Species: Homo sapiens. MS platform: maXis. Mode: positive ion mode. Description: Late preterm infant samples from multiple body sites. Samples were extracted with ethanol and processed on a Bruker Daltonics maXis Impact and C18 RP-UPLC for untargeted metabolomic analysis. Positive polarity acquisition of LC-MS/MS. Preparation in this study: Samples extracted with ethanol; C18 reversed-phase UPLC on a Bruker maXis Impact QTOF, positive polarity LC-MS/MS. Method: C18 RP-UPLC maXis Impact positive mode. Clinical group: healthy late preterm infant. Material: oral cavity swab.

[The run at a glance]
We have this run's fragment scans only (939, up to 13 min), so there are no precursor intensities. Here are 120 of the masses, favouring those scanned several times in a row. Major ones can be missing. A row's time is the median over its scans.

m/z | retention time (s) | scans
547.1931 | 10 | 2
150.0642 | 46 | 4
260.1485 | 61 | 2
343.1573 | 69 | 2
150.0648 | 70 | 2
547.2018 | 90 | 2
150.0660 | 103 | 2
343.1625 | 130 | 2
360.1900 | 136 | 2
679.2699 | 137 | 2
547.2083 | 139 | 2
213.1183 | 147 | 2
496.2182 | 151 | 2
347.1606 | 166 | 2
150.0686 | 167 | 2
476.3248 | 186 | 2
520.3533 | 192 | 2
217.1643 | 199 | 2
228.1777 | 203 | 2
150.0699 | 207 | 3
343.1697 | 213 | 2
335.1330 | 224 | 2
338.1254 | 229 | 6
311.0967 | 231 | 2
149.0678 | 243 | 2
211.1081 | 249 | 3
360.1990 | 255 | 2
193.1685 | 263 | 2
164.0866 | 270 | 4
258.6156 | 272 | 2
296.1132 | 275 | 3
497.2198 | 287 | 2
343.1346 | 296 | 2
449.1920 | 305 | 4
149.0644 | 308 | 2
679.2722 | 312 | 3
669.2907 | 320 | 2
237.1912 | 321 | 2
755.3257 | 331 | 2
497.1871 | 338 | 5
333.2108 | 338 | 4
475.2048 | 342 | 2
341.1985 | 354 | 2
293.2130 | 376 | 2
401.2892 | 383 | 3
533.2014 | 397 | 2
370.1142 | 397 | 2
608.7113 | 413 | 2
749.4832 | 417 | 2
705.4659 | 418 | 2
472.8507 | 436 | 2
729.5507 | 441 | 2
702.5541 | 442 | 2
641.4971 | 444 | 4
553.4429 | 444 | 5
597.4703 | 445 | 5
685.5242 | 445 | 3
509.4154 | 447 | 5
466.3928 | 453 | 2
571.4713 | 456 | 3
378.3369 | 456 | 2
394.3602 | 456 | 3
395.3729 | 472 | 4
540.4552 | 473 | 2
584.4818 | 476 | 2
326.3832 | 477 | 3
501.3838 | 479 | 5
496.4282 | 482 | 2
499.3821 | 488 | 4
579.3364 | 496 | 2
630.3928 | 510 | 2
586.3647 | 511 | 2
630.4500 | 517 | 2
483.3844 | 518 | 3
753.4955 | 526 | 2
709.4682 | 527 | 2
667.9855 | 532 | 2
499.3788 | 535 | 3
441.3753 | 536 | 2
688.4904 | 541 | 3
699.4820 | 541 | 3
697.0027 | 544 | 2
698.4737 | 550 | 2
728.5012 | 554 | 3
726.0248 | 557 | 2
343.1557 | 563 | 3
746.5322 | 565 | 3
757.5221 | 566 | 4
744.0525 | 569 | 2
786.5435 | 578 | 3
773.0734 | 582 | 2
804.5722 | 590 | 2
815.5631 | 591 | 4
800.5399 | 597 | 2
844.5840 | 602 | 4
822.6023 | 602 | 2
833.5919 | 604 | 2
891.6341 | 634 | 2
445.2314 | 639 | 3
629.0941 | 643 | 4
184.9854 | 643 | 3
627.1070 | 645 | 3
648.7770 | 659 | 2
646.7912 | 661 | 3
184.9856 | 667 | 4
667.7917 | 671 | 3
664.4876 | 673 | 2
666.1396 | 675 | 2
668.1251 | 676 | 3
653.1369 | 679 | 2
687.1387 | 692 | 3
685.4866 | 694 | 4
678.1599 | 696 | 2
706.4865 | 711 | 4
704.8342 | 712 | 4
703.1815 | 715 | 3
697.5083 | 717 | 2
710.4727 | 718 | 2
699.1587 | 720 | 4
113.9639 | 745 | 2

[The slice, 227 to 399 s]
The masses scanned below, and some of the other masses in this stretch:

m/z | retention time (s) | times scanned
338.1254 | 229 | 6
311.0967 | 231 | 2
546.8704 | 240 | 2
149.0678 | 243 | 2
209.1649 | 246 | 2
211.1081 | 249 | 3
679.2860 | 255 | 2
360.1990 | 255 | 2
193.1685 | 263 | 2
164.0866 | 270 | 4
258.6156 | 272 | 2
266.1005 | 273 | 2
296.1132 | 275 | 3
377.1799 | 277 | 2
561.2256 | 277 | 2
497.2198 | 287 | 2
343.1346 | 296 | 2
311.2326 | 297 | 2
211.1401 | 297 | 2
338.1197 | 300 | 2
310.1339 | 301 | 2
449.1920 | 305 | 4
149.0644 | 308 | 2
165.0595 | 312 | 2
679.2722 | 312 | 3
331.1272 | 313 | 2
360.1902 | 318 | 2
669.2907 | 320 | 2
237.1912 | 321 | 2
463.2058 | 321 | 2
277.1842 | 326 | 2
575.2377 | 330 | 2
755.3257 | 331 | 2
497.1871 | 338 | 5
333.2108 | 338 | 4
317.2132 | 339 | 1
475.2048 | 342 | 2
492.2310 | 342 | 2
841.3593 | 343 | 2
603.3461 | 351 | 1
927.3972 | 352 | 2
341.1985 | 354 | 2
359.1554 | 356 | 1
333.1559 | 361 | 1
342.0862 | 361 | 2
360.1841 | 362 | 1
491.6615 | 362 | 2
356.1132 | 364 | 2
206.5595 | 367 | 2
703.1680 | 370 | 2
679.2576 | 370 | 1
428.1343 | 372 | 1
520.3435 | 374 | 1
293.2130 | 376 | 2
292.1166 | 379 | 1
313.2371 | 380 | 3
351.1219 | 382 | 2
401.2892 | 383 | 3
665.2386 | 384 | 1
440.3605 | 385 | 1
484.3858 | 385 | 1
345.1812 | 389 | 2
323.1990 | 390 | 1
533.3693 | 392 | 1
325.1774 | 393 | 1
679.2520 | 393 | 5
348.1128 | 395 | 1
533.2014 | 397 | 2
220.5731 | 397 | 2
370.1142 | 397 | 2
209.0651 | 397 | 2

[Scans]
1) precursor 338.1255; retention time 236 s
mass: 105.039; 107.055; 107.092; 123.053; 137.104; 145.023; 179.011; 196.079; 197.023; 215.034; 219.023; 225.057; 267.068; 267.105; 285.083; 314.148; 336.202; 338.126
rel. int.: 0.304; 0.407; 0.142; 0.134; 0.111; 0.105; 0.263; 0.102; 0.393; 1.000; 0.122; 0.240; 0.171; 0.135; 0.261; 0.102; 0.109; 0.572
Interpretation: Unassigned.

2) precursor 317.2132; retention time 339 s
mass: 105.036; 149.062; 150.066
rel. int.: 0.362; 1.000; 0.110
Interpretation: Best ion formula, uncertain: C18H30NaO3+. Another ion of the same compound would help confirm this. Much of the strong signal is not assigned to this ion.

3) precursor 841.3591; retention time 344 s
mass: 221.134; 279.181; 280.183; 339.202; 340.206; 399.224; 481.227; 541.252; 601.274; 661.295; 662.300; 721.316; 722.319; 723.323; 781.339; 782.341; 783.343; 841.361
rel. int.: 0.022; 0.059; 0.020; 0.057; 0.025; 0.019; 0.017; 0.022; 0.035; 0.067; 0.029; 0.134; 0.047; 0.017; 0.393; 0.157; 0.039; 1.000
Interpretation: Mass differences fit C2H4O2 to 781.339, C6H12O6 to 661.295.

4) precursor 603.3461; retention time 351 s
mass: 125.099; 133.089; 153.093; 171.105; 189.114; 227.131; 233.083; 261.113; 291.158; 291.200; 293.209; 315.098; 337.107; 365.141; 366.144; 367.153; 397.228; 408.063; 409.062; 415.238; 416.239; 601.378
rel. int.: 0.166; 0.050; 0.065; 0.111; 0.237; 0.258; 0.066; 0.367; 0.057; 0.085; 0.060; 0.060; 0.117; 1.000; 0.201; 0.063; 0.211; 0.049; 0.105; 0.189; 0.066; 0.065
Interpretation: Best ion formula, uncertain: C30H51O12+.
Assigned peaks: 153.093: C9H13O2+; 189.114: C9H17O4+; 227.131: C12H19O4+; 233.083: C13H13O4+; 261.113: C15H17O4+; 291.158: C17H23O4+; 293.209: C18H29O3+; 365.141: C15H25O10+; 415.238: C21H35O8+

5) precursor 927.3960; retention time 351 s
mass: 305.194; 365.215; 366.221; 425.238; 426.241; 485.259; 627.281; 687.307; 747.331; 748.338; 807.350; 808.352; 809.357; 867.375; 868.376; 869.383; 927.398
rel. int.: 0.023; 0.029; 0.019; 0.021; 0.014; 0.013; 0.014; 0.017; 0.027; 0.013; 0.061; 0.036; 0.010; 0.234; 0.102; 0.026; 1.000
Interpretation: Mass differences fit C2H4O2 to 867.375, C6H12O6 to 747.331.

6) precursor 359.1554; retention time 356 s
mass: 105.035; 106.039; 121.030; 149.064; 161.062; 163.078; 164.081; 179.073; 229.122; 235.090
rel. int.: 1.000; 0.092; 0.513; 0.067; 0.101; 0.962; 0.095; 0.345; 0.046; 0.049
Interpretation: Ranked ion formulas (unconfirmed): C18H23N4O2S+ 0.20.

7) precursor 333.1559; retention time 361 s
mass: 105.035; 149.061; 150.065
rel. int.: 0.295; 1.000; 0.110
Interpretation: Ranked ion formulas (unconfirmed): C16H21N4O4+ 0.22.

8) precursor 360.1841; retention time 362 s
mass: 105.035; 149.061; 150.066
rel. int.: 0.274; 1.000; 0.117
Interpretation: Best ion formula, uncertain: C20H26NO5+.
Assigned peaks: 105.035: C7H5O+; 149.061: C9H9O2+

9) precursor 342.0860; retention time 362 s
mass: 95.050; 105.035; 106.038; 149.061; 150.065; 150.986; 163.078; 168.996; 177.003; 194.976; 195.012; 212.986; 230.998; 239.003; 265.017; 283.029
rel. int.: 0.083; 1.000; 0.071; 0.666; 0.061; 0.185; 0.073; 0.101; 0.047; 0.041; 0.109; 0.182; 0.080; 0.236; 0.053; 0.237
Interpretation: Ranked ion formulas (unconfirmed): C10H21N3O6PS+ 0.27; C11H21ClN3O5S+ 0.23.

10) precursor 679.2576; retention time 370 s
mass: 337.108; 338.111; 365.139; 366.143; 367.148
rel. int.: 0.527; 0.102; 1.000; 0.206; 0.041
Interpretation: Ranked ion formulas (unconfirmed): C33H43O15+ 0.37; C31H44NaO15+ 0.10.

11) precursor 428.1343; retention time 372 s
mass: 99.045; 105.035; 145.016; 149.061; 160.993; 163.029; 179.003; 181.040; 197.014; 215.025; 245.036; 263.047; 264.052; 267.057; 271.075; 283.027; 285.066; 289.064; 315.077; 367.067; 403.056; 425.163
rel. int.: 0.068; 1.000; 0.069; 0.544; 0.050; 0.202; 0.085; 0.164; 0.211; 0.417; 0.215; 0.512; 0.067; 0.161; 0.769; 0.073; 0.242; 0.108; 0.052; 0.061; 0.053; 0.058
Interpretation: Unassigned.

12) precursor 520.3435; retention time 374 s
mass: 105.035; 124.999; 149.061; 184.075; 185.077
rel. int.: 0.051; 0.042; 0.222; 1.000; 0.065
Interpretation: C26H51NO7P+; most likely C26H50NO7P as [M+H]+. No structure assigned. Class: Glycerophospholipids.
Assigned peaks: 105.035: C7H5O+; 124.999: C2H6O4P+; 149.061: C9H9O2+

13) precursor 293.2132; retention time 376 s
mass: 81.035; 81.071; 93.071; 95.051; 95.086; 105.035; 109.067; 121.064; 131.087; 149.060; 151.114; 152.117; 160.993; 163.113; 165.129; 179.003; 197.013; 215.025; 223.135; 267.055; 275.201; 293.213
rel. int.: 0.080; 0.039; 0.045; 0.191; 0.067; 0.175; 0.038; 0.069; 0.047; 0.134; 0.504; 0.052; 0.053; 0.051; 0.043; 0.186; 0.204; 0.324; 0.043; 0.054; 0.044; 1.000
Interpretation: Ion formula C18H29O3+; adduct and structure open. A better scan would help confirm this. Much of the strong signal is not assigned to this ion.

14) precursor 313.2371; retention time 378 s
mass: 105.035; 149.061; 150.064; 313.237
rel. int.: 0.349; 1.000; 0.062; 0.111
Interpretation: Ranked ion formulas (unconfirmed): C18H33O4+ 0.71. The first would be C18H32O4 as [M+H]+. Under C18H33O4+: assigned ions: 149.061 C9H9O2+, 105.035 C7H5O+.

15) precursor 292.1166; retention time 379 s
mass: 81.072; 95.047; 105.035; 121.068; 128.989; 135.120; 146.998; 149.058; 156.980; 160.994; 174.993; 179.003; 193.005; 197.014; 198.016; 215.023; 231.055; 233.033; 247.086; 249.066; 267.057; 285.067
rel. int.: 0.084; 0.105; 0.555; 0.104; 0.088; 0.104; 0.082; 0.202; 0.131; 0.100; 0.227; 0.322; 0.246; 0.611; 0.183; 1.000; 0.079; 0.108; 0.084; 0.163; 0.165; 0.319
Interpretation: Low-mass fragments fit 81.072 C6H9+.

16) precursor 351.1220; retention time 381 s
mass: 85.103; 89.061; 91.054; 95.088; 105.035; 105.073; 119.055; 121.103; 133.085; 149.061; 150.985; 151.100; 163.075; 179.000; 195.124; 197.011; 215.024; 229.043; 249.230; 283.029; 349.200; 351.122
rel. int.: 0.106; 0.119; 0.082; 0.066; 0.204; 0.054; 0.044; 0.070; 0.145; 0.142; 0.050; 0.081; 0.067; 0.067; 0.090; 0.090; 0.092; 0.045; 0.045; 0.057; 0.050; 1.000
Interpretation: Ion formula C21H19O5+; adduct and structure open. A better scan would help confirm this.

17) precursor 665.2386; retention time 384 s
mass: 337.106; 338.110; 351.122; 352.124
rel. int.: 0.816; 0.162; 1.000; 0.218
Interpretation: Ranked ion formulas (unconfirmed): C39H37O10+ 0.20.

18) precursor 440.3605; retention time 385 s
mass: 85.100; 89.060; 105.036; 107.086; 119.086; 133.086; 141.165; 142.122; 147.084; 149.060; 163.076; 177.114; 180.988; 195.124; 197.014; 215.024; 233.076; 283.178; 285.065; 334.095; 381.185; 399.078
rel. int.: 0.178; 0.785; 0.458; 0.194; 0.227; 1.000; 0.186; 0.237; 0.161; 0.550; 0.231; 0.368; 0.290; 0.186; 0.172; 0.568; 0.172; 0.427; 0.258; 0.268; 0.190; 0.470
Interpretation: Best ion formula, uncertain: C22H50NO7+.
Assigned peaks: 85.100: C6H13+; 89.060: C4H9O2+; 107.086: C8H11+; 119.086: C9H11+; 133.086: C6H13O3+; 141.165: C10H21+; 149.060: C9H9O2+; 163.076: C10H11O2+; 177.114: C8H17O4+; 195.124: C8H19O5+; 283.178: C12H27O7+

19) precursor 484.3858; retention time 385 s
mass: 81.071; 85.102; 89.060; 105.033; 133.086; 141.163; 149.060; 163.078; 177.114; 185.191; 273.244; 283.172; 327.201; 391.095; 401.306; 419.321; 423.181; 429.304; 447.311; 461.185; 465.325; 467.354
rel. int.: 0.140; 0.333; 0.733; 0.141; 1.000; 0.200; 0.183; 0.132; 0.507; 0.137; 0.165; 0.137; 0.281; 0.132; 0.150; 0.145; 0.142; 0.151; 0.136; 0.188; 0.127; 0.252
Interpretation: C24H54NO8+; most likely C24H50O8 as [M+NH4]+. No structure assigned.
Assigned peaks: 81.071: C6H9+; 85.102: C6H13+; 89.060: C4H9O2+; 105.033: C7H5O+; 133.086: C6H13O3+; 141.163: C10H21+; 149.060: C9H9O2+; 177.114: C8H17O4+; 185.191: C12H25O+; 327.201: C14H31O8+; 467.354: C24H51O8+ loss of NH3
Possible structures for C24H50O8 [M+NH4]+ (probability): CCCCCCCCCCOCCOCCOCCOCCOCCOCCOCCO (0.43); CCCCCCCCCCC(O)COCCOCCOCCOCCOCCOCCO (0.04); not listed (0.53)

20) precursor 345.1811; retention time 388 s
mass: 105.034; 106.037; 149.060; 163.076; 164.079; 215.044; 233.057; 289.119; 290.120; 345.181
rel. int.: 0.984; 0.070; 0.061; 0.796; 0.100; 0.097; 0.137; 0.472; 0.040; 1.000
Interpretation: C15H31NaO5P+; most likely C15H31O5P as [M+Na]+. No structure assigned. Class: Organic phosphonic acids and derivatives. A better scan would help confirm this.
Assigned peaks: 105.034: C7H5O+; 149.060: C9H9O2+; 163.076: C10H11O2+; 215.044: C7H13NaO4P+; 233.057: C7H15NaO5P+; 289.119: C11H23NaO5P+ loss of C4H8; 345.181: precursor
Possible structures for C15H31O5P [M+Na]+ (probability): butyl 3-dibutoxyphosphorylpropanoate, CCCCOC(=O)CCP(=O)(OCCCC)OCCCC (0.33); butyl 2-dibutoxyphosphorylpropanoate, CCCCOC(=O)C(C)P(=O)(OCCCC)OCCCC (0.05); not listed (0.62)

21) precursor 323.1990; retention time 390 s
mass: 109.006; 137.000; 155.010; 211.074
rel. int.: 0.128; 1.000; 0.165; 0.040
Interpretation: Elutes with scan 20, and together they fit one molecule, C15H31O5P, as [M+Na]+ there and [M+H]+ here. [M+H]+ of C15H31O5P, probably butyl 3-dibutoxyphosphorylpropanoate, CCCCOC(=O)CCP(=O)(OCCCC)OCCCC. Class: Organic phosphonic acids and derivatives.
Assigned peaks: 109.006: C2H6O3P+; 137.000: C3H6O4P+; 155.010: C3H8O5P+; 211.074: C7H16O5P+
Possible structures for C15H31O5P [M+H]+ (probability): butyl 3-dibutoxyphosphorylpropanoate, CCCCOC(=O)CCP(=O)(OCCCC)OCCCC (0.72); not listed (0.28)

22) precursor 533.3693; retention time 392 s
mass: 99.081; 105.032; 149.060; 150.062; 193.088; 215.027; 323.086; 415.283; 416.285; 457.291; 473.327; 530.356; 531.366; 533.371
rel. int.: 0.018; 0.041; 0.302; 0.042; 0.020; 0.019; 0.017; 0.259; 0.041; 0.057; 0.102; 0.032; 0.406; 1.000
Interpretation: Best ion formula, uncertain: C26H54NaO9+. Another ion of the same compound would help confirm this.

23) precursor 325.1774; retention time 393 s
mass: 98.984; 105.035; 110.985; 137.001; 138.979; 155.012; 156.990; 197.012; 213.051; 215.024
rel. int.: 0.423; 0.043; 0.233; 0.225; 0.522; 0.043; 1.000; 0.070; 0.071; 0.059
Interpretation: C14H30O6P+; most likely C14H29O6P as [M+H]+. No structure assigned. A better scan would help confirm this.
Assigned peaks: 98.984: H4O4P+; 105.035: C7H5O+; 110.985: CH4O4P+; 137.001: C3H6O4P+; 138.979: C2H4O5P+; 156.990: C2H6O6P+; 213.051: C6H14O6P+

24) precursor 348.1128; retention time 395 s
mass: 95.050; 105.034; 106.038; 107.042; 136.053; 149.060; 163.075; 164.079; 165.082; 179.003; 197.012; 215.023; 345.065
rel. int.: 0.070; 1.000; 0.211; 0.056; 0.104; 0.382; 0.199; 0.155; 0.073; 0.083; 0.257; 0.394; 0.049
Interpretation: Not annotated.

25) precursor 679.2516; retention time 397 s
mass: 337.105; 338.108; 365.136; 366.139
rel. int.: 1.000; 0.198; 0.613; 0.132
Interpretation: Ranked ion formulas (unconfirmed): C40H39O10+ 0.12.

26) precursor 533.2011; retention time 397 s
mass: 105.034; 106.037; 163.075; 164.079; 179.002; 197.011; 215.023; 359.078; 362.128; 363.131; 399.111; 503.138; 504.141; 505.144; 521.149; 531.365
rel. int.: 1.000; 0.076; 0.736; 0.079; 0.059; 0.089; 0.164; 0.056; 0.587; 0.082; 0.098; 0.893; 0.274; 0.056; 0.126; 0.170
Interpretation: Best ion formula, uncertain: C26H26FN8O4+. The call may need more than this one scan.
Possible structures for C26H25FN8O4 [M+H]+ (probability): C#CCN(Cc1cc2c(=O)[nH]c(C)nc2cc1C)c1ccc(C(=O)NC(CCc2nn[nH]n2)C(=O)O)c(F)c1 (0.50); not listed (0.50)

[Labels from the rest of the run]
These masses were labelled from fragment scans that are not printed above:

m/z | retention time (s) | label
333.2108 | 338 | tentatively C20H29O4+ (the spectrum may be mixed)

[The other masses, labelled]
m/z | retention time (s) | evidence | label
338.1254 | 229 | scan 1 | unknown
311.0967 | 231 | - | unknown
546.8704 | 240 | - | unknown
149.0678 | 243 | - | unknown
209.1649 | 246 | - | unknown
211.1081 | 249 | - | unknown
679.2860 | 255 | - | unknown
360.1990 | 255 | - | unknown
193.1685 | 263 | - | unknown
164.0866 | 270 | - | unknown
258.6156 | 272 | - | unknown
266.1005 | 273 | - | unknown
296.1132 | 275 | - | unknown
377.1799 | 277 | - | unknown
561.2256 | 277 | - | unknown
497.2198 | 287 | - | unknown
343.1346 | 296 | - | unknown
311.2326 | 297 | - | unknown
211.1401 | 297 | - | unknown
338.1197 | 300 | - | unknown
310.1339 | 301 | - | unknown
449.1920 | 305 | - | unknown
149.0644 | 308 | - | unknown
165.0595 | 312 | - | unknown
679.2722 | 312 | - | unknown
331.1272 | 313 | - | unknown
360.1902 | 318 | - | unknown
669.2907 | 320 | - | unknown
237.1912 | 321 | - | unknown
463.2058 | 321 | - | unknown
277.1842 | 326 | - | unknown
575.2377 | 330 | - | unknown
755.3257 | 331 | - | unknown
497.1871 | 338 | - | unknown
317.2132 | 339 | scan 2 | tentatively C18H30NaO3+ (the spectrum may be mixed)
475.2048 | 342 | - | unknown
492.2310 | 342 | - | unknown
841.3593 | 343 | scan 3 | unknown
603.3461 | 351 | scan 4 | tentatively C30H51O12+
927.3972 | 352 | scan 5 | unknown
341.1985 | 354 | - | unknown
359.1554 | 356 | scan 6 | unknown
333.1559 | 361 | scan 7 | unknown
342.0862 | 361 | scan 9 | unknown
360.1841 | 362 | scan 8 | tentatively C20H26NO5+
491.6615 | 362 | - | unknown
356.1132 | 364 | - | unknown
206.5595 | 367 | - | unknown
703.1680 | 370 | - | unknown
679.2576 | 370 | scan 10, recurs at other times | unknown (perhaps background, or a peak's tail)
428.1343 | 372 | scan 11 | unknown
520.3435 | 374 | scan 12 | probably C26H50NO7P [M+H]+
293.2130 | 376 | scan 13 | probably C18H29O3+ (the spectrum may be mixed)
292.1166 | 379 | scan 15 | unknown
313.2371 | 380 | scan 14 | unknown
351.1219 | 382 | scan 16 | probably C21H19O5+
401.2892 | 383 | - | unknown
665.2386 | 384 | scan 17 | unknown
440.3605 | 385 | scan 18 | tentatively C22H50NO7+
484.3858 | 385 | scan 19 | probably C24H50O8 [M+NH4]+
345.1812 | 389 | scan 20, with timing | probably [M+Na]+ of the molecule that gives 323.1990 (likely butyl 3-dibutoxyphosphorylpropanoate), usually a lab contaminant
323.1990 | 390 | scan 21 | likely butyl 3-dibutoxyphosphorylpropanoate, C15H31O5P [M+H]+, usually a lab contaminant
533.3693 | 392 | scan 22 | tentatively C26H54NaO9+
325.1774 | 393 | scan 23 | probably C14H29O6P [M+H]+
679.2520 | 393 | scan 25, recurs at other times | unknown (perhaps background, or a peak's tail)
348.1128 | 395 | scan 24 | unknown
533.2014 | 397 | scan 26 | tentatively C26H26FN8O4+
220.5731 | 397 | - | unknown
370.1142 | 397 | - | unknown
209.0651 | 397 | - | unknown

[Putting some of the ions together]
- At 390 s, 2 masses probably come from one molecule, likely butyl 3-dibutoxyphosphorylpropanoate (C15H31O5P), usually a lab contaminant: 323.1990 [M+H]+ and 345.1812 [M+Na]+.